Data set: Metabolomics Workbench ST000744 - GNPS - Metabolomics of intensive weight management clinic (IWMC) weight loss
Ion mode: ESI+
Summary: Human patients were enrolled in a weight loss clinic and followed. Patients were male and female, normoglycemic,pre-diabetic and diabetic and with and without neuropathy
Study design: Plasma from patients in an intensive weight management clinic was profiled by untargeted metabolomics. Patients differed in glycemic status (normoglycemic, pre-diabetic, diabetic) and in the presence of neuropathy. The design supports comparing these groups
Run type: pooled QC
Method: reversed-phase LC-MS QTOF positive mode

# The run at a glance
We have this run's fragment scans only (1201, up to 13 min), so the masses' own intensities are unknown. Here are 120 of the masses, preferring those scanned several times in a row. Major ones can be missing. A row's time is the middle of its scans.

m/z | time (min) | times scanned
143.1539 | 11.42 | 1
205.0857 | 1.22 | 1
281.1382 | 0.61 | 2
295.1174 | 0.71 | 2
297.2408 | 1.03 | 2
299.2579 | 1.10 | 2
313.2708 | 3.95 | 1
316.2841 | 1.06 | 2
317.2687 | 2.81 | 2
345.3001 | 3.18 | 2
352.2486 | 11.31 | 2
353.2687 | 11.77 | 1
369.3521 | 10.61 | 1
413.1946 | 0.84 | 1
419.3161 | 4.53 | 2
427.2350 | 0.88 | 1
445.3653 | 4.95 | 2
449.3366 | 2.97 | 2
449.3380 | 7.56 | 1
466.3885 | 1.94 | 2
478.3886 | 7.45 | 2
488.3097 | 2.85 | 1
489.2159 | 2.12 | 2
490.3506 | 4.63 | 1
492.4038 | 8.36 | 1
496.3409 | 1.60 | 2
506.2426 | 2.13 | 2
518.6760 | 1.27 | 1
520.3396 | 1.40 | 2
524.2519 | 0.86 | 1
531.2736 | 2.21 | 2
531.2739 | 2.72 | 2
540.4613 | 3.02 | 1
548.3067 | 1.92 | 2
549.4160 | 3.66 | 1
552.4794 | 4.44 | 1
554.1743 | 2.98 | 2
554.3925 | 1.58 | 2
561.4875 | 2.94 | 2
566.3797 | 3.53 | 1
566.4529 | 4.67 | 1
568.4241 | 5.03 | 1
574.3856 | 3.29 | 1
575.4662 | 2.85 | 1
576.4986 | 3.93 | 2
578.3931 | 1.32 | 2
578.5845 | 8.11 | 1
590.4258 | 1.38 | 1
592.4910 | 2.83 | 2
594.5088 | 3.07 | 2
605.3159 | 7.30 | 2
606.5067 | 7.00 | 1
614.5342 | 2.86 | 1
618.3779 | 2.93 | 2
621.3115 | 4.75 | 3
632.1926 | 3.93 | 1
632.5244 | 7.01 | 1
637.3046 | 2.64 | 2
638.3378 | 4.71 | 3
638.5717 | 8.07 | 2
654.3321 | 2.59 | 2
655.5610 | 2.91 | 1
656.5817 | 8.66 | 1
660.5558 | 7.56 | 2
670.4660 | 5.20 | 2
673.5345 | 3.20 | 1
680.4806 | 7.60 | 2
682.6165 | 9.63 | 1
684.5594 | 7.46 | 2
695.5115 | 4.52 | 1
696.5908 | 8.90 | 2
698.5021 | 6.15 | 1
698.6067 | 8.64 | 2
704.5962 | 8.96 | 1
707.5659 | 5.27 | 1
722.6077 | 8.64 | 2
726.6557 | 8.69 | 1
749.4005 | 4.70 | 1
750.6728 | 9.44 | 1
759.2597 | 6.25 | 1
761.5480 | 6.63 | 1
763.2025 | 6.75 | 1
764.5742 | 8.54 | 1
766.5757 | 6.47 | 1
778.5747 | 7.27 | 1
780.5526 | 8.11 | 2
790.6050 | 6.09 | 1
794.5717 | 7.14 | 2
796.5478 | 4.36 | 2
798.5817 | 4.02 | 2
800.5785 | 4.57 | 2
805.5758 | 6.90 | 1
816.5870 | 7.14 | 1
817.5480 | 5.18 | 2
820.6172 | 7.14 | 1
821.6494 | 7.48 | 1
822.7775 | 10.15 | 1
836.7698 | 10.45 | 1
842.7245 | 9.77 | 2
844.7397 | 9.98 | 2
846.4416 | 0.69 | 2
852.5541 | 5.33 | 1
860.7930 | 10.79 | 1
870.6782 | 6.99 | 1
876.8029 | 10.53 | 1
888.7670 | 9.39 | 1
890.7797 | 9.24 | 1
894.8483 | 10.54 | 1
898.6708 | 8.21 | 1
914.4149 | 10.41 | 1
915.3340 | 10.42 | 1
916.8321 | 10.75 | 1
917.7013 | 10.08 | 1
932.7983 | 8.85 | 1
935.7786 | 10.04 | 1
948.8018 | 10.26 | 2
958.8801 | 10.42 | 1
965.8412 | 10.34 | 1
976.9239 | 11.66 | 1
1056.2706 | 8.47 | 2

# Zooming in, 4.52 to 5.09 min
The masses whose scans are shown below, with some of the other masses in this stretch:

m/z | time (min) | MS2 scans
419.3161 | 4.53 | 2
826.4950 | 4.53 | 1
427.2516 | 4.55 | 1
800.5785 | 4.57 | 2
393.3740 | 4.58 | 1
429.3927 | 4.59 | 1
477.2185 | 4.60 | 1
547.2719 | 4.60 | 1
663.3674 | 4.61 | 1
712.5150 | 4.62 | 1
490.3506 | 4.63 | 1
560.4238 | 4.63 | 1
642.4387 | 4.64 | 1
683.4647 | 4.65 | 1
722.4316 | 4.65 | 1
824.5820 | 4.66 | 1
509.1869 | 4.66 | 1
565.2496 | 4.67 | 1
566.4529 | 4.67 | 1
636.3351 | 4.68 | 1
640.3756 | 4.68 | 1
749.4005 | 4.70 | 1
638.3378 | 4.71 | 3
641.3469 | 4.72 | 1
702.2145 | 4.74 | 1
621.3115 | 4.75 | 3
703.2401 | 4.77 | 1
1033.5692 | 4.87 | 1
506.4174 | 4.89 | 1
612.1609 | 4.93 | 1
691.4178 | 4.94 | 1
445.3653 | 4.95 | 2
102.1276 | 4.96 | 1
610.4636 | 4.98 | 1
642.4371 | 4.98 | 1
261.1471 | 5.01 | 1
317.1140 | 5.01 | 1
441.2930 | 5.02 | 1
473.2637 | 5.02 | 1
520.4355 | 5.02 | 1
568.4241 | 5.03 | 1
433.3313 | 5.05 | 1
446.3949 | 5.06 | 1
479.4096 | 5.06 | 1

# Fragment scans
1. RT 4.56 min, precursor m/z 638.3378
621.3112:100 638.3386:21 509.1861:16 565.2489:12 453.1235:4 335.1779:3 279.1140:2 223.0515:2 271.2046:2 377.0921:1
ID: Best ion formula, uncertain: C33H54NO7P2+.
Candidates for C33H50O7P2 [M+NH4]+, with the chance of each: CC(C)(C)c1ccc(OP2OCC3(CO2)COP(=O)(Oc2ccc(C(C)(C)C)cc2C(C)(C)C)OC3)c(C(C)(C)C)c1 0.39; something else 0.61
Peak assignments: 453.1235 = C21H27O7P2+; 509.1861 = C25H35O7P2+; 565.2489 = C29H43O7P2+ (C4H11N lost); 621.3112 = C33H51O7P2+ (NH3 lost); 638.3386 = C33H54NO7P2+ (precursor)

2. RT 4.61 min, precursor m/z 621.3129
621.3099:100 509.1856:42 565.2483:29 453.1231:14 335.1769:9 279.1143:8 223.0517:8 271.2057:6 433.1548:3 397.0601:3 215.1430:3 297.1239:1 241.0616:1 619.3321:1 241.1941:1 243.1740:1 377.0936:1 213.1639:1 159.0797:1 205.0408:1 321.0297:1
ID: Ion C33H51O7P2+, likely [M+H]+ of C33H50O7P2; structure open. Likely class: Benzene and substituted derivatives.
Peak assignments: 215.1430 = C15H19O+; 223.0517 = C11H12O3P+; 271.2057 = C19H27O+; 279.1143 = C15H20O3P+; 335.1769 = C19H28O3P+; 397.0601 = C17H19O7P2+; 433.1548 = C19H31O7P2+; 453.1231 = C21H27O7P2+; 509.1856 = C25H35O7P2+; 565.2483 = C29H43O7P2+ (C4H8 lost); 621.3099 = C33H51O7P2+ (precursor)

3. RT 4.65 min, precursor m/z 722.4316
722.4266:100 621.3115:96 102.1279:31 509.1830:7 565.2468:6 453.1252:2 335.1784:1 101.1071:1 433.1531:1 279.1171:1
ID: Candidate ion formulas, none certain: C35H64NO14+ 0.51. Under C35H64NO14+: assigned ions: 621.3115 C29H49O14+, 565.2468 C25H41O14+, 509.1830 C21H33O14+.

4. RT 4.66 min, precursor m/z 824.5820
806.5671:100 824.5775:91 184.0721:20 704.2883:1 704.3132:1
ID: Best ion formula, uncertain: C46H83NO9P+.
Peak assignments: 184.0721 = C5H15NO4P+; 806.5671 = C46H81NO8P+ (H2O lost); 824.5775 = C46H83NO9P+ (precursor)

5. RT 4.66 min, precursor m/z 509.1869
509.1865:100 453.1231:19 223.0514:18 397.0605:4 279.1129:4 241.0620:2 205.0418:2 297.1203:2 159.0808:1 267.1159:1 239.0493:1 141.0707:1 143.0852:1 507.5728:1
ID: Likely metal adduct ion.

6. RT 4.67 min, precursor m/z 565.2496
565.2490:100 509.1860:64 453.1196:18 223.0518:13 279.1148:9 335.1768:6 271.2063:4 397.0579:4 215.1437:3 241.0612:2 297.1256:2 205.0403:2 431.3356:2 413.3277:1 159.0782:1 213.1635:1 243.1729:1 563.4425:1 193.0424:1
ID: Best ion formula, uncertain: C29H43O7P2+.
Peak assignments: 215.1437 = C15H19O+; 223.0518 = C11H12O3P+; 271.2063 = C19H27O+; 279.1148 = C15H20O3P+; 335.1768 = C19H28O3P+; 397.0579 = C17H19O7P2+; 453.1196 = C21H27O7P2+; 509.1860 = C25H35O7P2+ (C4H8 lost); 565.2490 = C29H43O7P2+ (precursor)

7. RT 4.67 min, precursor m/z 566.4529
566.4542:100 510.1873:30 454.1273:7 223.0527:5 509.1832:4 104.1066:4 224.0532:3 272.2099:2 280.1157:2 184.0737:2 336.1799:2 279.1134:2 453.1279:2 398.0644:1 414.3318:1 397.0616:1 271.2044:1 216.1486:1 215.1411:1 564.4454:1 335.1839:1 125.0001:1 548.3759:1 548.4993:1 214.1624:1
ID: Best ion formula, uncertain: C30H65NO6P+.

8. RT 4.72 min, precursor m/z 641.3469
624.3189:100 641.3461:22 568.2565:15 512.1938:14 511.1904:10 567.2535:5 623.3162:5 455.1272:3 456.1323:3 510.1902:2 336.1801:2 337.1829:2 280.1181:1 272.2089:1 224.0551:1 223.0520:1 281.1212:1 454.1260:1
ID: Neutral losses: NH3 to 624.3189. Candidate ion formulas, none certain: C28H53N2O14+ 0.15.

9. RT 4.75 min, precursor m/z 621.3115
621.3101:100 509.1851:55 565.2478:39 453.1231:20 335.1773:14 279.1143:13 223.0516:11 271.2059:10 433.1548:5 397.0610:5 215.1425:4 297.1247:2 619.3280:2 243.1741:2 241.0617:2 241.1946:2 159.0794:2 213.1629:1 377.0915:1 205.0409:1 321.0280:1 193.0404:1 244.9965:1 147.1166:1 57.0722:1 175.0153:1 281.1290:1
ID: Ion C33H51O7P2+, likely [M+H]+ of C33H50O7P2; structure open. Likely class: Benzene and substituted derivatives.
Peak assignments: 215.1425 = C15H19O+; 223.0516 = C11H12O3P+; 271.2059 = C19H27O+; 279.1143 = C15H20O3P+; 397.0610 = C17H19O7P2+; 433.1548 = C19H31O7P2+; 453.1231 = C21H27O7P2+; 509.1851 = C25H35O7P2+; 565.2478 = C29H43O7P2+ (C4H8 lost); 621.3101 = C33H51O7P2+ (precursor)

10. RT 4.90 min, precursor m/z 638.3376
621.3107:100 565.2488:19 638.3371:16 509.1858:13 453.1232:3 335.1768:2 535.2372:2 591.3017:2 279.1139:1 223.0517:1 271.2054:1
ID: This mass peaks at the same time as that of scan 2, and the two masses fit one molecule, C33H50O7P2, as [M+H]+ there and [M+NH4]+ here. The ion is then C33H54NO7P2+.
Candidates for C33H50O7P2 [M+NH4]+, with the chance of each: CC(C)(C)c1ccc(OP2OCC3(CO2)COP(=O)(Oc2ccc(C(C)(C)C)cc2C(C)(C)C)OC3)c(C(C)(C)C)c1 0.39; something else 0.61
Peak assignments: 509.1858 = C25H35O7P2+; 565.2488 = C29H43O7P2+ (C4H11N lost); 621.3107 = C33H51O7P2+ (NH3 lost); 638.3371 = C33H54NO7P2+ (precursor)

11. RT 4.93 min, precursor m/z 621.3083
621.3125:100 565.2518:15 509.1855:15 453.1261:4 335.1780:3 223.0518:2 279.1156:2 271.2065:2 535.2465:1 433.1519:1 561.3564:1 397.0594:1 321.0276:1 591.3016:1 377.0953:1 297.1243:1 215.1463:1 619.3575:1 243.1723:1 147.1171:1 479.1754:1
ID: Ion C33H51O7P2+, likely [M+H]+ of C33H50O7P2; structure open.
Peak assignments: 223.0518 = C11H12O3P+; 271.2065 = C19H27O+; 279.1156 = C22H15+; 297.1243 = C15H22O4P+; 321.0276 = C11H15O7P2+; 397.0594 = C17H19O7P2+; 433.1519 = C19H31O7P2+; 509.1855 = C25H35O7P2+; 591.3016 = C32H49O6P2+ (CH2O lost); 621.3125 = C33H51O7P2+ (precursor)

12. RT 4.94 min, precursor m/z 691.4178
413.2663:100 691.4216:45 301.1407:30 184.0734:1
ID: Best ion formula, uncertain: C40H60NaO8+.
Peak assignments: 301.1407 = C16H22NaO4+; 691.4216 = C40H60NaO8+ (precursor)

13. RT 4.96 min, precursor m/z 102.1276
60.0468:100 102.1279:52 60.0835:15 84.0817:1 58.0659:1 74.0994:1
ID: Best ion formula, uncertain: C6H16N+.

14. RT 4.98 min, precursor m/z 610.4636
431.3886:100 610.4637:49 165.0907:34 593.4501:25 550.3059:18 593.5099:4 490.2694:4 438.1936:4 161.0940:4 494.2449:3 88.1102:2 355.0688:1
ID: Candidate ion formulas, none certain: C42H60NO2+ 0.24.

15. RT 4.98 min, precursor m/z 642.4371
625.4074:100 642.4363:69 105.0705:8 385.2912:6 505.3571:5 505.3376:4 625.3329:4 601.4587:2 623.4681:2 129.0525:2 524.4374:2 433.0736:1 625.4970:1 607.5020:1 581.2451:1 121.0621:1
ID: Best ion formula, uncertain: C38H60NO7+.
Candidates for C38H56O7 [M+NH4]+, with the chance of each: CCCCCCCCCCCCCCCC(=O)OCC(O)C1OC(c2ccc(C)cc2)OC2COC(c3ccc(C)cc3)OC21 (in silico) 0.10; something else 0.90
Peak assignments: 105.0705 = C8H9+; 625.4074 = C38H57O7+ (NH3 lost); 642.4363 = C38H60NO7+ (precursor)

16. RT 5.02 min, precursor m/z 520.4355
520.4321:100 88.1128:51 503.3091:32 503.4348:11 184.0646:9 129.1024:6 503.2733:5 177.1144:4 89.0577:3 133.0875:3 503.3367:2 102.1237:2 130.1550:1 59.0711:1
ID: Small ions: 129.1024 C6H13N2O+, 88.1128 C5H14N+.

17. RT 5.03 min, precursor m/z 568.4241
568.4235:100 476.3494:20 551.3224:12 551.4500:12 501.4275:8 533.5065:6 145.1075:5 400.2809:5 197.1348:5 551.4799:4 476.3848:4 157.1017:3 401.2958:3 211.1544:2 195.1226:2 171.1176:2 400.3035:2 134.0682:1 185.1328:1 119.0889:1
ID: Small ions: 157.1017 C12H13+, 145.1075 C5H13N4O+.

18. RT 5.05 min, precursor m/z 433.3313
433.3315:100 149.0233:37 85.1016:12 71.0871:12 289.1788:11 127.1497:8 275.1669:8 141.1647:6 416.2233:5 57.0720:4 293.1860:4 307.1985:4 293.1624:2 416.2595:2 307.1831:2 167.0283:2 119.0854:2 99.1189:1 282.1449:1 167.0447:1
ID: Ion C27H45O4+, likely [M+H]+ of C27H44O4; structure open. A better scan would help confirm this.
Candidates for C27H44O4 [M+H]+, with the chance of each: 2-O-decyl 1-O-nonyl benzene-1,2-dicarboxylate, CCCCCCCCCCOC(=O)c1ccccc1C(=O)OCCCCCCCCC 0.13; something else 0.87
Peak assignments: 85.1016 = C6H13+; 119.0854 = C9H11+; 149.0233 = C8H5O3+; 289.1788 = C18H25O3+; 433.3315 = C27H45O4+ (precursor)

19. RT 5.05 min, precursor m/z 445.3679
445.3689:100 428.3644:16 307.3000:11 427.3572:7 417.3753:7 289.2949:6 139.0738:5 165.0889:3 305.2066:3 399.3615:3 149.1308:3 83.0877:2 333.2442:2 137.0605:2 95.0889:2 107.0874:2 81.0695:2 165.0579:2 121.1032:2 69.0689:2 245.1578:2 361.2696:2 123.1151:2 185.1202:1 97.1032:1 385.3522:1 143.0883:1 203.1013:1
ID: Ion formula C29H49O3+; adduct and structure open. A better scan would help confirm this.

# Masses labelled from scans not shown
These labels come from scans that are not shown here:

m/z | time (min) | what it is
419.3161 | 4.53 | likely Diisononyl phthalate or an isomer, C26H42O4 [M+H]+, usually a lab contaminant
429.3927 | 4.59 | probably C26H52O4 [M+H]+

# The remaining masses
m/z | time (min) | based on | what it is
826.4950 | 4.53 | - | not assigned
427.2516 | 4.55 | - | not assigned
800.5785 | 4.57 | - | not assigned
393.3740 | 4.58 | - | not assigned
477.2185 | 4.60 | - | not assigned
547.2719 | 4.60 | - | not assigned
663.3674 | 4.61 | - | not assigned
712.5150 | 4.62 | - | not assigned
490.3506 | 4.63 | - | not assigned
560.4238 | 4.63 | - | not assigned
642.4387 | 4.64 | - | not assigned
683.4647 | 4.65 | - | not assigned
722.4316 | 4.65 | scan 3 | not assigned
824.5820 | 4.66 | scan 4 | tentatively C46H83NO9P+
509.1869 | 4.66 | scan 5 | probably a metal adduct ion
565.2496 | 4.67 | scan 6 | tentatively C29H43O7P2+
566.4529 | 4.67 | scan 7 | tentatively C30H65NO6P+
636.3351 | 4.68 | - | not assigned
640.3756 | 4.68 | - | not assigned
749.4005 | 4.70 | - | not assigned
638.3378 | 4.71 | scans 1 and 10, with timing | probably [M+NH4]+ of the molecule that gives 621.3115 (C33H50O7P2)
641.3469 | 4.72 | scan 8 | not assigned
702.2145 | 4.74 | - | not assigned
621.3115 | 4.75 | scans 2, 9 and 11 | probably C33H50O7P2 [M+H]+
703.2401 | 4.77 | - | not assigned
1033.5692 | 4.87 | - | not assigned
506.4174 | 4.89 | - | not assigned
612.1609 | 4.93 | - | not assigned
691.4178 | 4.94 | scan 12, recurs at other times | tentatively C40H60NaO8+ (perhaps background, or a peak's tail)
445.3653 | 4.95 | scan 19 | probably C29H49O3+
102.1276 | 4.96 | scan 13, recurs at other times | tentatively C6H16N+ (perhaps background, or a peak's tail)
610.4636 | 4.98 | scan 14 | not assigned
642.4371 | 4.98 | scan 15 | tentatively C38H60NO7+
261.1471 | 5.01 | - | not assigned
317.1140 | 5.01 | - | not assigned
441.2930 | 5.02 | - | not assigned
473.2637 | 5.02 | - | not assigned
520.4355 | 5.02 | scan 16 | not assigned
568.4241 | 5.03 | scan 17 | not assigned
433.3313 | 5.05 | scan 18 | probably C27H44O4 [M+H]+
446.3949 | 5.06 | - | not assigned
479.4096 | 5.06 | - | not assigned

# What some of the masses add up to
- At 4.75 min, 2 masses probably come from one molecule, C33H50O7P2: 621.3115 [M+H]+ and 638.3378 [M+NH4]+.